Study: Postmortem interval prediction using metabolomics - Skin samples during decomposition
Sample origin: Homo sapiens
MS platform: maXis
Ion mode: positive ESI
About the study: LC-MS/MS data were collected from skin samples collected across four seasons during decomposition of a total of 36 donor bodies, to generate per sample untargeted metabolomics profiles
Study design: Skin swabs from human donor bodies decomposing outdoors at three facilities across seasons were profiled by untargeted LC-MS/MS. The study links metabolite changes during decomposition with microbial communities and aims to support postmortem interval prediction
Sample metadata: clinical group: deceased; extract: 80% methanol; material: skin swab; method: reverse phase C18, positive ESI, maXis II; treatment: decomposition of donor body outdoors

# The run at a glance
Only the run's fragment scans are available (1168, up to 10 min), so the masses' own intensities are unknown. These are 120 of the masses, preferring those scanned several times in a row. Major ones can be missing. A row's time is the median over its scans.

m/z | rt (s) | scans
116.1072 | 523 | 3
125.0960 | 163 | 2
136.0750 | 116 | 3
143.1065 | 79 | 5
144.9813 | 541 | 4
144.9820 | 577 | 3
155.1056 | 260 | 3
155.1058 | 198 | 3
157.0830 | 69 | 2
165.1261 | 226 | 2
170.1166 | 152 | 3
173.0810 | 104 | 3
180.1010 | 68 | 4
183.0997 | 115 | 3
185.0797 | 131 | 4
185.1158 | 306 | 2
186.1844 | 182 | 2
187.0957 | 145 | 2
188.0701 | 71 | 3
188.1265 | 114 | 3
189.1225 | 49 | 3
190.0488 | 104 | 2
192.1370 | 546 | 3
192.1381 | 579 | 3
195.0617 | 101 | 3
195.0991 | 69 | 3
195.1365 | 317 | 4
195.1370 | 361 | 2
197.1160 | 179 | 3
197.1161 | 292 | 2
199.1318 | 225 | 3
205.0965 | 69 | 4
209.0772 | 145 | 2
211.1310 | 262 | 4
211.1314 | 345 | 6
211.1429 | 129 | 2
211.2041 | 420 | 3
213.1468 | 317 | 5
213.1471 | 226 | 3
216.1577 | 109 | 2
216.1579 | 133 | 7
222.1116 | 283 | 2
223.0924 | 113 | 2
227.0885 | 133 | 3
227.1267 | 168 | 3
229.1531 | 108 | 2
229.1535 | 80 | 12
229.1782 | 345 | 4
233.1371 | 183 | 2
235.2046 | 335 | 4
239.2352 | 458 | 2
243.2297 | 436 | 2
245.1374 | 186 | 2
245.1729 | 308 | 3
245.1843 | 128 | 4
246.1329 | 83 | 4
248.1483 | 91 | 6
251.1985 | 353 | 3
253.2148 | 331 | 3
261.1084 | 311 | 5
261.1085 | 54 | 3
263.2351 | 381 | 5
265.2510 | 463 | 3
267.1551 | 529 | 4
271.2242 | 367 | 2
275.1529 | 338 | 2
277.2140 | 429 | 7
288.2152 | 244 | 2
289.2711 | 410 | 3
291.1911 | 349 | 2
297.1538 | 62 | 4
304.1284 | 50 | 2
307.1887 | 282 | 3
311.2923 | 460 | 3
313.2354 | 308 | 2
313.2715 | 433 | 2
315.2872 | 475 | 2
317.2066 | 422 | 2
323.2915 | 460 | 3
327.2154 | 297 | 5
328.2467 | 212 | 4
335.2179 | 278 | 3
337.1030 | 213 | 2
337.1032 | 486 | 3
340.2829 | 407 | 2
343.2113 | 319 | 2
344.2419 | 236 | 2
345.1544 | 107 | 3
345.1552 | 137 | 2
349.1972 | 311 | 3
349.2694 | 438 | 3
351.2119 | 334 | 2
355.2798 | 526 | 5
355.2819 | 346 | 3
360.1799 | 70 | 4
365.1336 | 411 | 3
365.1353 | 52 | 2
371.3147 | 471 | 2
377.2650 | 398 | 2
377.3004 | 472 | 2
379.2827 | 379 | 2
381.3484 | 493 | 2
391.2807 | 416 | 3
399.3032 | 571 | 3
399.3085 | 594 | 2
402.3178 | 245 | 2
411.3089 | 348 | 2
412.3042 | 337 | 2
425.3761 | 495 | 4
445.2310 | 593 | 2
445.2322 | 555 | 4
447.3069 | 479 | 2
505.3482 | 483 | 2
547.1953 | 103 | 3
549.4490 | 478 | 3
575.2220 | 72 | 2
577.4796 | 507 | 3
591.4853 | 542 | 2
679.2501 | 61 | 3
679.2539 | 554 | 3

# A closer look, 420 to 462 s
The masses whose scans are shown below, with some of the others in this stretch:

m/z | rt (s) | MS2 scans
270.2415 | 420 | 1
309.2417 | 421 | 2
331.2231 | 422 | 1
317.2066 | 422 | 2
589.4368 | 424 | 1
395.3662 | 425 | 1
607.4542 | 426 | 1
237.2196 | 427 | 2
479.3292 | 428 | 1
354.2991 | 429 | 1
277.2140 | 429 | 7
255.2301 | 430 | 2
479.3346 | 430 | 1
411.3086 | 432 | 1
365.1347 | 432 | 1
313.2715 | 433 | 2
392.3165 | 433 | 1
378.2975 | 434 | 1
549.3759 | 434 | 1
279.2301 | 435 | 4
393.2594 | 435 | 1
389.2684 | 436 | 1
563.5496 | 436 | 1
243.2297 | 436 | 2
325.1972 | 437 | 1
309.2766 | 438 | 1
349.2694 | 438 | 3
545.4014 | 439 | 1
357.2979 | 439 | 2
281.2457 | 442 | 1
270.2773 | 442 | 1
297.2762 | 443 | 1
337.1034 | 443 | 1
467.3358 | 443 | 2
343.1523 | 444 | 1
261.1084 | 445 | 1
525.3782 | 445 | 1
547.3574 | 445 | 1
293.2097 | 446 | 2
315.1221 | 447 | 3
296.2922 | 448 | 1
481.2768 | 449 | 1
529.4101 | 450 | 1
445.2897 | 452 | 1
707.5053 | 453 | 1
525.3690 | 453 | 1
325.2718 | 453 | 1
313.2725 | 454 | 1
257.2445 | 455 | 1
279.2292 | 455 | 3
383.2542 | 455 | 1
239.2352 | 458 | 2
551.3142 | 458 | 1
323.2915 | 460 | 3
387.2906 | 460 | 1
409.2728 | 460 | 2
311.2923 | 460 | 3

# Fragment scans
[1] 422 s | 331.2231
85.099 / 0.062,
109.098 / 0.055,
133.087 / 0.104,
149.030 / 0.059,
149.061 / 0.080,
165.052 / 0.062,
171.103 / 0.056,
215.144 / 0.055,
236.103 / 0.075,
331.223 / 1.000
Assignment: Ranked ion formulas (unconfirmed): C16H31N2O5+, score 0.20. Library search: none.

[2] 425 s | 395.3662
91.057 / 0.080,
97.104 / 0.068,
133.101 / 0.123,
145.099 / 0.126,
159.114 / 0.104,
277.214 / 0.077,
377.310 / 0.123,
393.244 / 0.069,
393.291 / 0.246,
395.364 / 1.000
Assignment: Ion formula probably C29H47+. A better scan would help confirm this.

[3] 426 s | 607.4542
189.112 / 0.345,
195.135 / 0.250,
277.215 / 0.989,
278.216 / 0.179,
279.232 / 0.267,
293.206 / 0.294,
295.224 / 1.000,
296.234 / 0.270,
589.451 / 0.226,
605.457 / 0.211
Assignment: Ion formula probably C36H63O7+. Confidence 0.54.
Peaks: 189.112 C9H17O4+; 277.215 C18H29O2+; 279.232 C18H31O2+; 295.224 C18H31O3+; 589.451 C36H61O6+ loss of H2O

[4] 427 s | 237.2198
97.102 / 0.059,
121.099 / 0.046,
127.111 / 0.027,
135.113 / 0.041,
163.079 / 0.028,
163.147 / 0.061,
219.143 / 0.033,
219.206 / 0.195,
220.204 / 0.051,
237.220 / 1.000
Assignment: The ion is C16H29O+.

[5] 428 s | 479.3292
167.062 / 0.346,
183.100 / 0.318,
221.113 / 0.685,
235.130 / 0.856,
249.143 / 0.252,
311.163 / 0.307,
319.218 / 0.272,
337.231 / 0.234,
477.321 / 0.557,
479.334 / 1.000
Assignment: Ion formula probably C26H48NaO6+. A better scan would help confirm this.

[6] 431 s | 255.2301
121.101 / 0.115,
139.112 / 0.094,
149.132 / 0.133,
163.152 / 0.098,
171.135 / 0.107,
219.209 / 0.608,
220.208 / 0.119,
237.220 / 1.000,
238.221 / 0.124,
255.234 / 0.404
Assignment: The ion is C16H31O2+. Confidence 0.99. Likely class: Lactones.
Ranked candidates for C16H30O2 [M+H]+: 5-hexadecanolide, CCCCCCCCCCCC1CCCC(=O)O1, p=0.38; something else, p=0.62
Peaks: 121.101 C9H13+; 139.112 C9H15O+ loss of C7H16O; 219.209 C16H27+ loss of 2 H2O; 237.220 C16H29O+ loss of H2O; 255.234 C16H31O2+ precursor

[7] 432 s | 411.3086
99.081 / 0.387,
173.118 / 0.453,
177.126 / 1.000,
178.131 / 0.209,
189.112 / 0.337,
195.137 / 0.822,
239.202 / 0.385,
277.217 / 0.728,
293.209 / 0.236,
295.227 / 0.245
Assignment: Ion formula probably C24H43O5+. Confidence 0.82.
Peaks: 99.081 C6H11O+; 173.118 C9H17O3+; 177.126 C12H17O+; 189.112 C9H17O4+; 195.137 C12H19O2+; 239.202 C15H27O2+ loss of C9H16O3; 277.217 C18H29O2+ loss of C6H14O3; 293.209 C18H29O3+ loss of C6H14O2; 295.227 C18H31O3+ loss of C6H12O2

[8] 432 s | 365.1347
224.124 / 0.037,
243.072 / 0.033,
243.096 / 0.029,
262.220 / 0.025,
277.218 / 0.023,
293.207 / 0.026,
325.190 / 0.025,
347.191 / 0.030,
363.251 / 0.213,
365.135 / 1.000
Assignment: Ion formula probably C20H22NaO5+. Another ion of the same compound would help confirm this.

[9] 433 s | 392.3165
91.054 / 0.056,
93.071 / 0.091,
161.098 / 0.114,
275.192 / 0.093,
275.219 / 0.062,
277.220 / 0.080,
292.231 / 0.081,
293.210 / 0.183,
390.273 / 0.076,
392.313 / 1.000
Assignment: By mass alone: 93.071 C7H9+. No confident formula. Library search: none.

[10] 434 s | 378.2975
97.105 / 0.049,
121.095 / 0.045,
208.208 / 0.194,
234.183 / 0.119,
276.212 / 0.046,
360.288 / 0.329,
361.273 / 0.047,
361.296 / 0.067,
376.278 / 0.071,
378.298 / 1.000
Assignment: Ion formula probably C23H40NO3+. Confidence 0.57.
Peaks: 208.208 C14H26N+ loss of C9H14O3; 234.183 C15H24NO+ loss of C8H16O2; 360.288 C23H38NO2+ loss of H2O; 361.273 C23H37O3+ loss of NH3; 378.298 C23H40NO3+ precursor

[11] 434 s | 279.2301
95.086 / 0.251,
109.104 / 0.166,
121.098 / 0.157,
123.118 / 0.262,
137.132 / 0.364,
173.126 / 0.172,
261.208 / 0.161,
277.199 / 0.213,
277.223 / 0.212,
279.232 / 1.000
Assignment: Ion formula probably C18H31O2+.

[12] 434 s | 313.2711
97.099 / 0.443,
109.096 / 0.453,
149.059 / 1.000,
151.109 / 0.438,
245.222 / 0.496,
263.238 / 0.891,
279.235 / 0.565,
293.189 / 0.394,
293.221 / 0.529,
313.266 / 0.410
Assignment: Ion formula probably C19H37O3+. A better scan would help confirm this. Some main peaks are unassigned, so the spectrum may be mixed.

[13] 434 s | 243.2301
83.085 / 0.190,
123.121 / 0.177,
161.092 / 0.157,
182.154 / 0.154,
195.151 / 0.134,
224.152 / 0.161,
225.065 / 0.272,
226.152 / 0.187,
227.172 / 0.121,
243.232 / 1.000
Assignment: Ion formula probably C15H31O2+. A better scan would help confirm this.

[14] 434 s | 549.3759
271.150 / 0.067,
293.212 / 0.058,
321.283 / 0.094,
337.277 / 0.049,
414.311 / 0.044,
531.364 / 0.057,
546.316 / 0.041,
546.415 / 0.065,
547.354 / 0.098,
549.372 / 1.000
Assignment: Mass differences fit H2O to 531.364. No confident formula. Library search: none.

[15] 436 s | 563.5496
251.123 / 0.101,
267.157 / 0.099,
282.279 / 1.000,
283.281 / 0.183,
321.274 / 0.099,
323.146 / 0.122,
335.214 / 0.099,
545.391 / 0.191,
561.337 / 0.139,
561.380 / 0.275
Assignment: Ion formula probably C36H71N2O2+.

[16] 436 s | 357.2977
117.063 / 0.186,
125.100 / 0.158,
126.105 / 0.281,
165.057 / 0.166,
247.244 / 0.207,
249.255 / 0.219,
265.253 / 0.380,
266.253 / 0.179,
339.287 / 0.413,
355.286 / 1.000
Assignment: Ion formula probably C21H41O4+.

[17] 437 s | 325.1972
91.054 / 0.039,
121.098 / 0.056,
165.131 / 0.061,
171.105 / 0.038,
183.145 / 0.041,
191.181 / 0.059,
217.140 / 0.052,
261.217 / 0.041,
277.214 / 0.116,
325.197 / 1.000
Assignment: Ion formula probably C16H30NaO5+. Another ion of the same compound would help confirm this.

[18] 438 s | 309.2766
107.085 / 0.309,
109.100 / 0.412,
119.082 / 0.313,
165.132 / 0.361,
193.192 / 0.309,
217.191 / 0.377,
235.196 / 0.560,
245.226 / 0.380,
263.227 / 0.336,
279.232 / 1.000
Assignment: No confident formula. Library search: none.

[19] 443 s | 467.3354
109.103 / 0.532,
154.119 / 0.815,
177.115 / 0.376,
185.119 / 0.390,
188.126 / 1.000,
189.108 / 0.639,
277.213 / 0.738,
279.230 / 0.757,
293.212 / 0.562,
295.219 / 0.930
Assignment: No confident formula. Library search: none.

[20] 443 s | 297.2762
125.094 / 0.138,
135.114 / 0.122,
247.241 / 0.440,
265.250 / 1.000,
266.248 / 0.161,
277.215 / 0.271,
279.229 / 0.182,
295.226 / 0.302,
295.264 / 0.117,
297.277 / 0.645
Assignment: C19H37O2+; most likely C19H36O2 as [M+H]+. No structure assigned. Confidence 0.74. Likely class: Fatty Acyls.
Peaks: 247.241 C18H31+; 265.250 C18H33O+ loss of CH4O; 297.277 C19H37O2+ precursor

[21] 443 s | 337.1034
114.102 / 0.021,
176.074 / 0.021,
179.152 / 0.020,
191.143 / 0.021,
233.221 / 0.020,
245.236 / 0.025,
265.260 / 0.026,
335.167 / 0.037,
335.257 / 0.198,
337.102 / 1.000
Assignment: Ion formula probably C18H18NaO5+. Another ion of the same compound would help confirm this.

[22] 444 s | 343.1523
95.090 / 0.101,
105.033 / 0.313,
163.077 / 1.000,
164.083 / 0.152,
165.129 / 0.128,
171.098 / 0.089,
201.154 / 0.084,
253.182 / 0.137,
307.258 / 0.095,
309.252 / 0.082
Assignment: [M+H]+ of C20H22O5; probably Di(propylene glycol) dibenzoate, CC(COCC(C)OC(=O)c1ccccc1)OC(=O)c1ccccc1 or a near isomer. Confidence 0.74.
Ranked candidates for C20H22O5 [M+H]+: Di(propylene glycol) dibenzoate, CC(COCC(C)OC(=O)c1ccccc1)OC(=O)c1ccccc1, p=0.49; 3-(3-benzoyloxypropoxy)propyl benzoate, O=C(OCCCOCCCOC(=O)c1ccccc1)c1ccccc1, p=0.06; 2-(2-benzoyloxypropoxy)propyl benzoate, CC(COC(=O)c1ccccc1)OCC(C)OC(=O)c1ccccc1, p=0.06; something else, p=0.39
Peaks: 105.033 C7H5O+; 163.077 C10H11O2+ loss of C10H12O3

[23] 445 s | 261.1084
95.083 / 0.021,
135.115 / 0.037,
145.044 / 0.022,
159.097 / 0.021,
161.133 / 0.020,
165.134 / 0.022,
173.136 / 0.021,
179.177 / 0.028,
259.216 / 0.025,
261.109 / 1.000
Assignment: The ion is C13H18NaO4+. Another ion of the same compound would help confirm this.

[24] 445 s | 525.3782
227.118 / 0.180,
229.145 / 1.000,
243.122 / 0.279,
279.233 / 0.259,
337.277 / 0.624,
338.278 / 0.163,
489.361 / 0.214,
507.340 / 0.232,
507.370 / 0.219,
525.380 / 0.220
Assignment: Mass differences fit H2O to 507.370, 2 H2O to 489.361. No confident formula. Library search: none.

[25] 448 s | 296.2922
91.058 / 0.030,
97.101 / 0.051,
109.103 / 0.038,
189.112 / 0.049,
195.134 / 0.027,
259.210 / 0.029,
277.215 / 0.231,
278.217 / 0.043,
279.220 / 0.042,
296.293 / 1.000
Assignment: By mass alone: 97.101 C7H13+. No confident formula. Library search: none.

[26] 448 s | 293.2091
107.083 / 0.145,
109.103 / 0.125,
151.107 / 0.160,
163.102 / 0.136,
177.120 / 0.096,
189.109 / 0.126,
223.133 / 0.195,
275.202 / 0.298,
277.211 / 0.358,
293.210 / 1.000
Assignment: Ion formula probably C18H29O3+.

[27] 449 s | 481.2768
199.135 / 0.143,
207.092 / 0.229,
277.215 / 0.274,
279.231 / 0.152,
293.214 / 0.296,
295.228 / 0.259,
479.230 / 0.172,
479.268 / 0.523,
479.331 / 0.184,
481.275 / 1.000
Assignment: Ion formula probably C24H42NaO8+. Another ion of the same compound would help confirm this.

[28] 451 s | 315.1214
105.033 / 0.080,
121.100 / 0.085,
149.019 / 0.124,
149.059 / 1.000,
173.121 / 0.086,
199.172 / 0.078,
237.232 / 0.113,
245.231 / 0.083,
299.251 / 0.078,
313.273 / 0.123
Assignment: Ion formula probably C18H19O5+. Confidence 0.54.
Ranked candidates for C18H18O5 [M+H]+: Diethylene glycol dibenzoate, O=C(OCCOCCOC(=O)c1ccccc1)c1ccccc1, p=0.43; something else, p=0.57
Peaks: 105.033 C7H5O+; 121.100 C9H13+ loss of C9H6O5; 149.059 C9H9O2+ loss of C9H10O3

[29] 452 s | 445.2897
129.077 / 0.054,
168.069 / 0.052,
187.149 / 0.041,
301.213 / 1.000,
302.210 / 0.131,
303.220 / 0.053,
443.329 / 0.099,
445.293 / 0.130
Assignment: Ranked ion formulas (unconfirmed): C22H41N2O7+, score 0.15. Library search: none.

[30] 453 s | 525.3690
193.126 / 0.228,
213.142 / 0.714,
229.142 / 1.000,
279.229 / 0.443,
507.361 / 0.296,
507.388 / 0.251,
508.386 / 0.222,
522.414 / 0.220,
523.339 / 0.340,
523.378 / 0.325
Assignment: Mass differences fit H2O to 507.361. No confident formula. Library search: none.

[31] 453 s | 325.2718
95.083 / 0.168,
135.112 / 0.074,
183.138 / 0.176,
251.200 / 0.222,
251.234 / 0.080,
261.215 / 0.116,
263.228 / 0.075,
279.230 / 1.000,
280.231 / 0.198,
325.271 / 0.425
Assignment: Ion formula probably C20H37O3+. A better scan would help confirm this. Confidence 0.78.
Peaks: 183.138 C11H19O2+ loss of C9H18O; 251.200 C16H27O2+ loss of C4H10O; 279.230 C18H31O2+ loss of C2H6O; 325.271 C20H37O3+ precursor

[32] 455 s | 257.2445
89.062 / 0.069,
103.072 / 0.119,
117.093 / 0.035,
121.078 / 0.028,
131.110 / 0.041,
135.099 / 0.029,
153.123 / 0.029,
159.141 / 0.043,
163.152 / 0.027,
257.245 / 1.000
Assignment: The ion is C16H33O2+. A better scan would help confirm this.

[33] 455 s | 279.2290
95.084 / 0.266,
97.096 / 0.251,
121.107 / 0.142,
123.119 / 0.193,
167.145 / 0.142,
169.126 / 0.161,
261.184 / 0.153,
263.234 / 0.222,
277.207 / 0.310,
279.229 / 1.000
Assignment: Ion formula probably C18H31O2+. A better scan would help confirm this. Some main peaks are unassigned, so the spectrum may be mixed.

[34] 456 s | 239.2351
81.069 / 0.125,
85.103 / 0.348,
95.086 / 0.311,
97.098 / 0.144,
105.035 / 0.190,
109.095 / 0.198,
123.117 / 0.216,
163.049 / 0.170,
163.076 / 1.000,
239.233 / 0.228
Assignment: Ion formula probably C16H31O+. Some main peaks are unassigned, so the spectrum may be mixed.

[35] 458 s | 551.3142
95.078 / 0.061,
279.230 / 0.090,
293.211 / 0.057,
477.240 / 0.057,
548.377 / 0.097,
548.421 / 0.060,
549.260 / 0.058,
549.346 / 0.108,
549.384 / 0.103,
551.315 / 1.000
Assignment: Ion formula probably C28H48NaO9+. Another ion of the same compound would help confirm this.

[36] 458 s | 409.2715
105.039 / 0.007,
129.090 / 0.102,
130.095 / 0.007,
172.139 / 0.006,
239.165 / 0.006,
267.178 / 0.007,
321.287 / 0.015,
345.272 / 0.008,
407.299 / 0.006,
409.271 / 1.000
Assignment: Ion formula probably C25H38NaO3+. Another ion of the same compound would help confirm this. Confidence 0.83.
Peaks: 129.090 C7H13O2+; 239.165 C14H23O3+ loss of C11H15Na; 409.271 C25H38NaO3+ precursor

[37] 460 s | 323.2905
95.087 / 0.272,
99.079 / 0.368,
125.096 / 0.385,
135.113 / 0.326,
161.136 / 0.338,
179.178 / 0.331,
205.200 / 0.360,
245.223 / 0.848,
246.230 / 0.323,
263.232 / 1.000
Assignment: Ion formula probably C21H39O2+. A better scan would help confirm this. Some main peaks are unassigned, so the spectrum may be mixed.

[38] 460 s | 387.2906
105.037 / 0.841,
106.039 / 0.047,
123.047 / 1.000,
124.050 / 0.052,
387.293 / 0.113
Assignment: Ion formula probably C23H40NaO3+. Another ion of the same compound would help confirm this. Some main peaks are unassigned, so the spectrum may be mixed.

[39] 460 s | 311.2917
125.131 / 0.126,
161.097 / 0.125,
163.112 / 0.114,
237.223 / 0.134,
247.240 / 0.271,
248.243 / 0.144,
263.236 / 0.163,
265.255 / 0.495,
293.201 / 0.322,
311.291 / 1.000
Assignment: Ion formula probably C20H39O2+. A better scan would help confirm this.

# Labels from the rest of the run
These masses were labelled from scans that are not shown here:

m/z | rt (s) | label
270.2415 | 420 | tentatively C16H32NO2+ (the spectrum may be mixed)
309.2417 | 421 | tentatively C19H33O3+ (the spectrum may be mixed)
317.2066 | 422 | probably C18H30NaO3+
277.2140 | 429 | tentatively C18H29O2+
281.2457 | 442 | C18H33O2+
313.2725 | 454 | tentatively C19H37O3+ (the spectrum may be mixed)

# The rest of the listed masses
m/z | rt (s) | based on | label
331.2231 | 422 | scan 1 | unassigned
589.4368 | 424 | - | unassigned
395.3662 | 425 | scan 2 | tentatively C29H47+
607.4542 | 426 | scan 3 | tentatively C36H63O7+
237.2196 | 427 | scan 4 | probably C16H29O+
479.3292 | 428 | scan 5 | tentatively C26H48NaO6+
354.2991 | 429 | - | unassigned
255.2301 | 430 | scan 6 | C16H31O2+
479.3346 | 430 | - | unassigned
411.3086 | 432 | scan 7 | tentatively C24H43O5+
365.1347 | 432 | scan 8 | tentatively C20H22NaO5+
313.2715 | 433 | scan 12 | tentatively C19H37O3+ (the spectrum may be mixed)
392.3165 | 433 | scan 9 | unassigned
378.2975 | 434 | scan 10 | tentatively C23H40NO3+
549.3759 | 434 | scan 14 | unassigned
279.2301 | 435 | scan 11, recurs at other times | tentatively C18H31O2+ (perhaps background, or a peak's tail)
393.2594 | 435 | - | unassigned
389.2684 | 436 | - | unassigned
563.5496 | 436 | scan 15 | tentatively C36H71N2O2+
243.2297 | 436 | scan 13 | tentatively C15H31O2+
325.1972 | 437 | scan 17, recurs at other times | tentatively C16H30NaO5+ (perhaps background, or a peak's tail)
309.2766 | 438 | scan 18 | unassigned
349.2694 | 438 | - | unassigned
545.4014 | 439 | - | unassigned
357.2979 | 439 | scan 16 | tentatively C21H41O4+
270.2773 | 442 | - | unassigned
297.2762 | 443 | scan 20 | probably C19H36O2 [M+H]+
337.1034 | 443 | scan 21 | tentatively C18H18NaO5+
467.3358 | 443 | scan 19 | unassigned
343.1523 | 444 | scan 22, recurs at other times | likely Di(propylene glycol) dibenzoate or an isomer, C20H22O5 [M+H]+, usually a lab contaminant (perhaps background, or a peak's tail)
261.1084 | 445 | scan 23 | probably C13H18NaO4+
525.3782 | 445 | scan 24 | unassigned
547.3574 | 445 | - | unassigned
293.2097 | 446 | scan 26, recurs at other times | tentatively C18H29O3+ (perhaps background, or a peak's tail)
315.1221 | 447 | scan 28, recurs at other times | tentatively C18H19O5+ (perhaps background, or a peak's tail)
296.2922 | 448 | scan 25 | unassigned
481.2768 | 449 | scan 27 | tentatively C24H42NaO8+
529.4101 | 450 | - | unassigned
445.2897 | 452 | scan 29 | unassigned
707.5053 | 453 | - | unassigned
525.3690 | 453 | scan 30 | unassigned
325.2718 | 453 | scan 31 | tentatively C20H37O3+
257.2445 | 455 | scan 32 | probably C16H33O2+
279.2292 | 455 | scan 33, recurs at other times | tentatively C18H31O2+ (the spectrum may be mixed) (perhaps background, or a peak's tail)
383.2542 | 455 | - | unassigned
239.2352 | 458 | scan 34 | tentatively C16H31O+ (the spectrum may be mixed)
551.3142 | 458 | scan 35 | tentatively C28H48NaO9+
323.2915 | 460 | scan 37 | tentatively C21H39O2+ (the spectrum may be mixed)
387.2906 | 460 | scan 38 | tentatively C23H40NaO3+ (the spectrum may be mixed)
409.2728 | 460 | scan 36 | tentatively C25H38NaO3+
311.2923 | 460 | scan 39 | tentatively C20H39O2+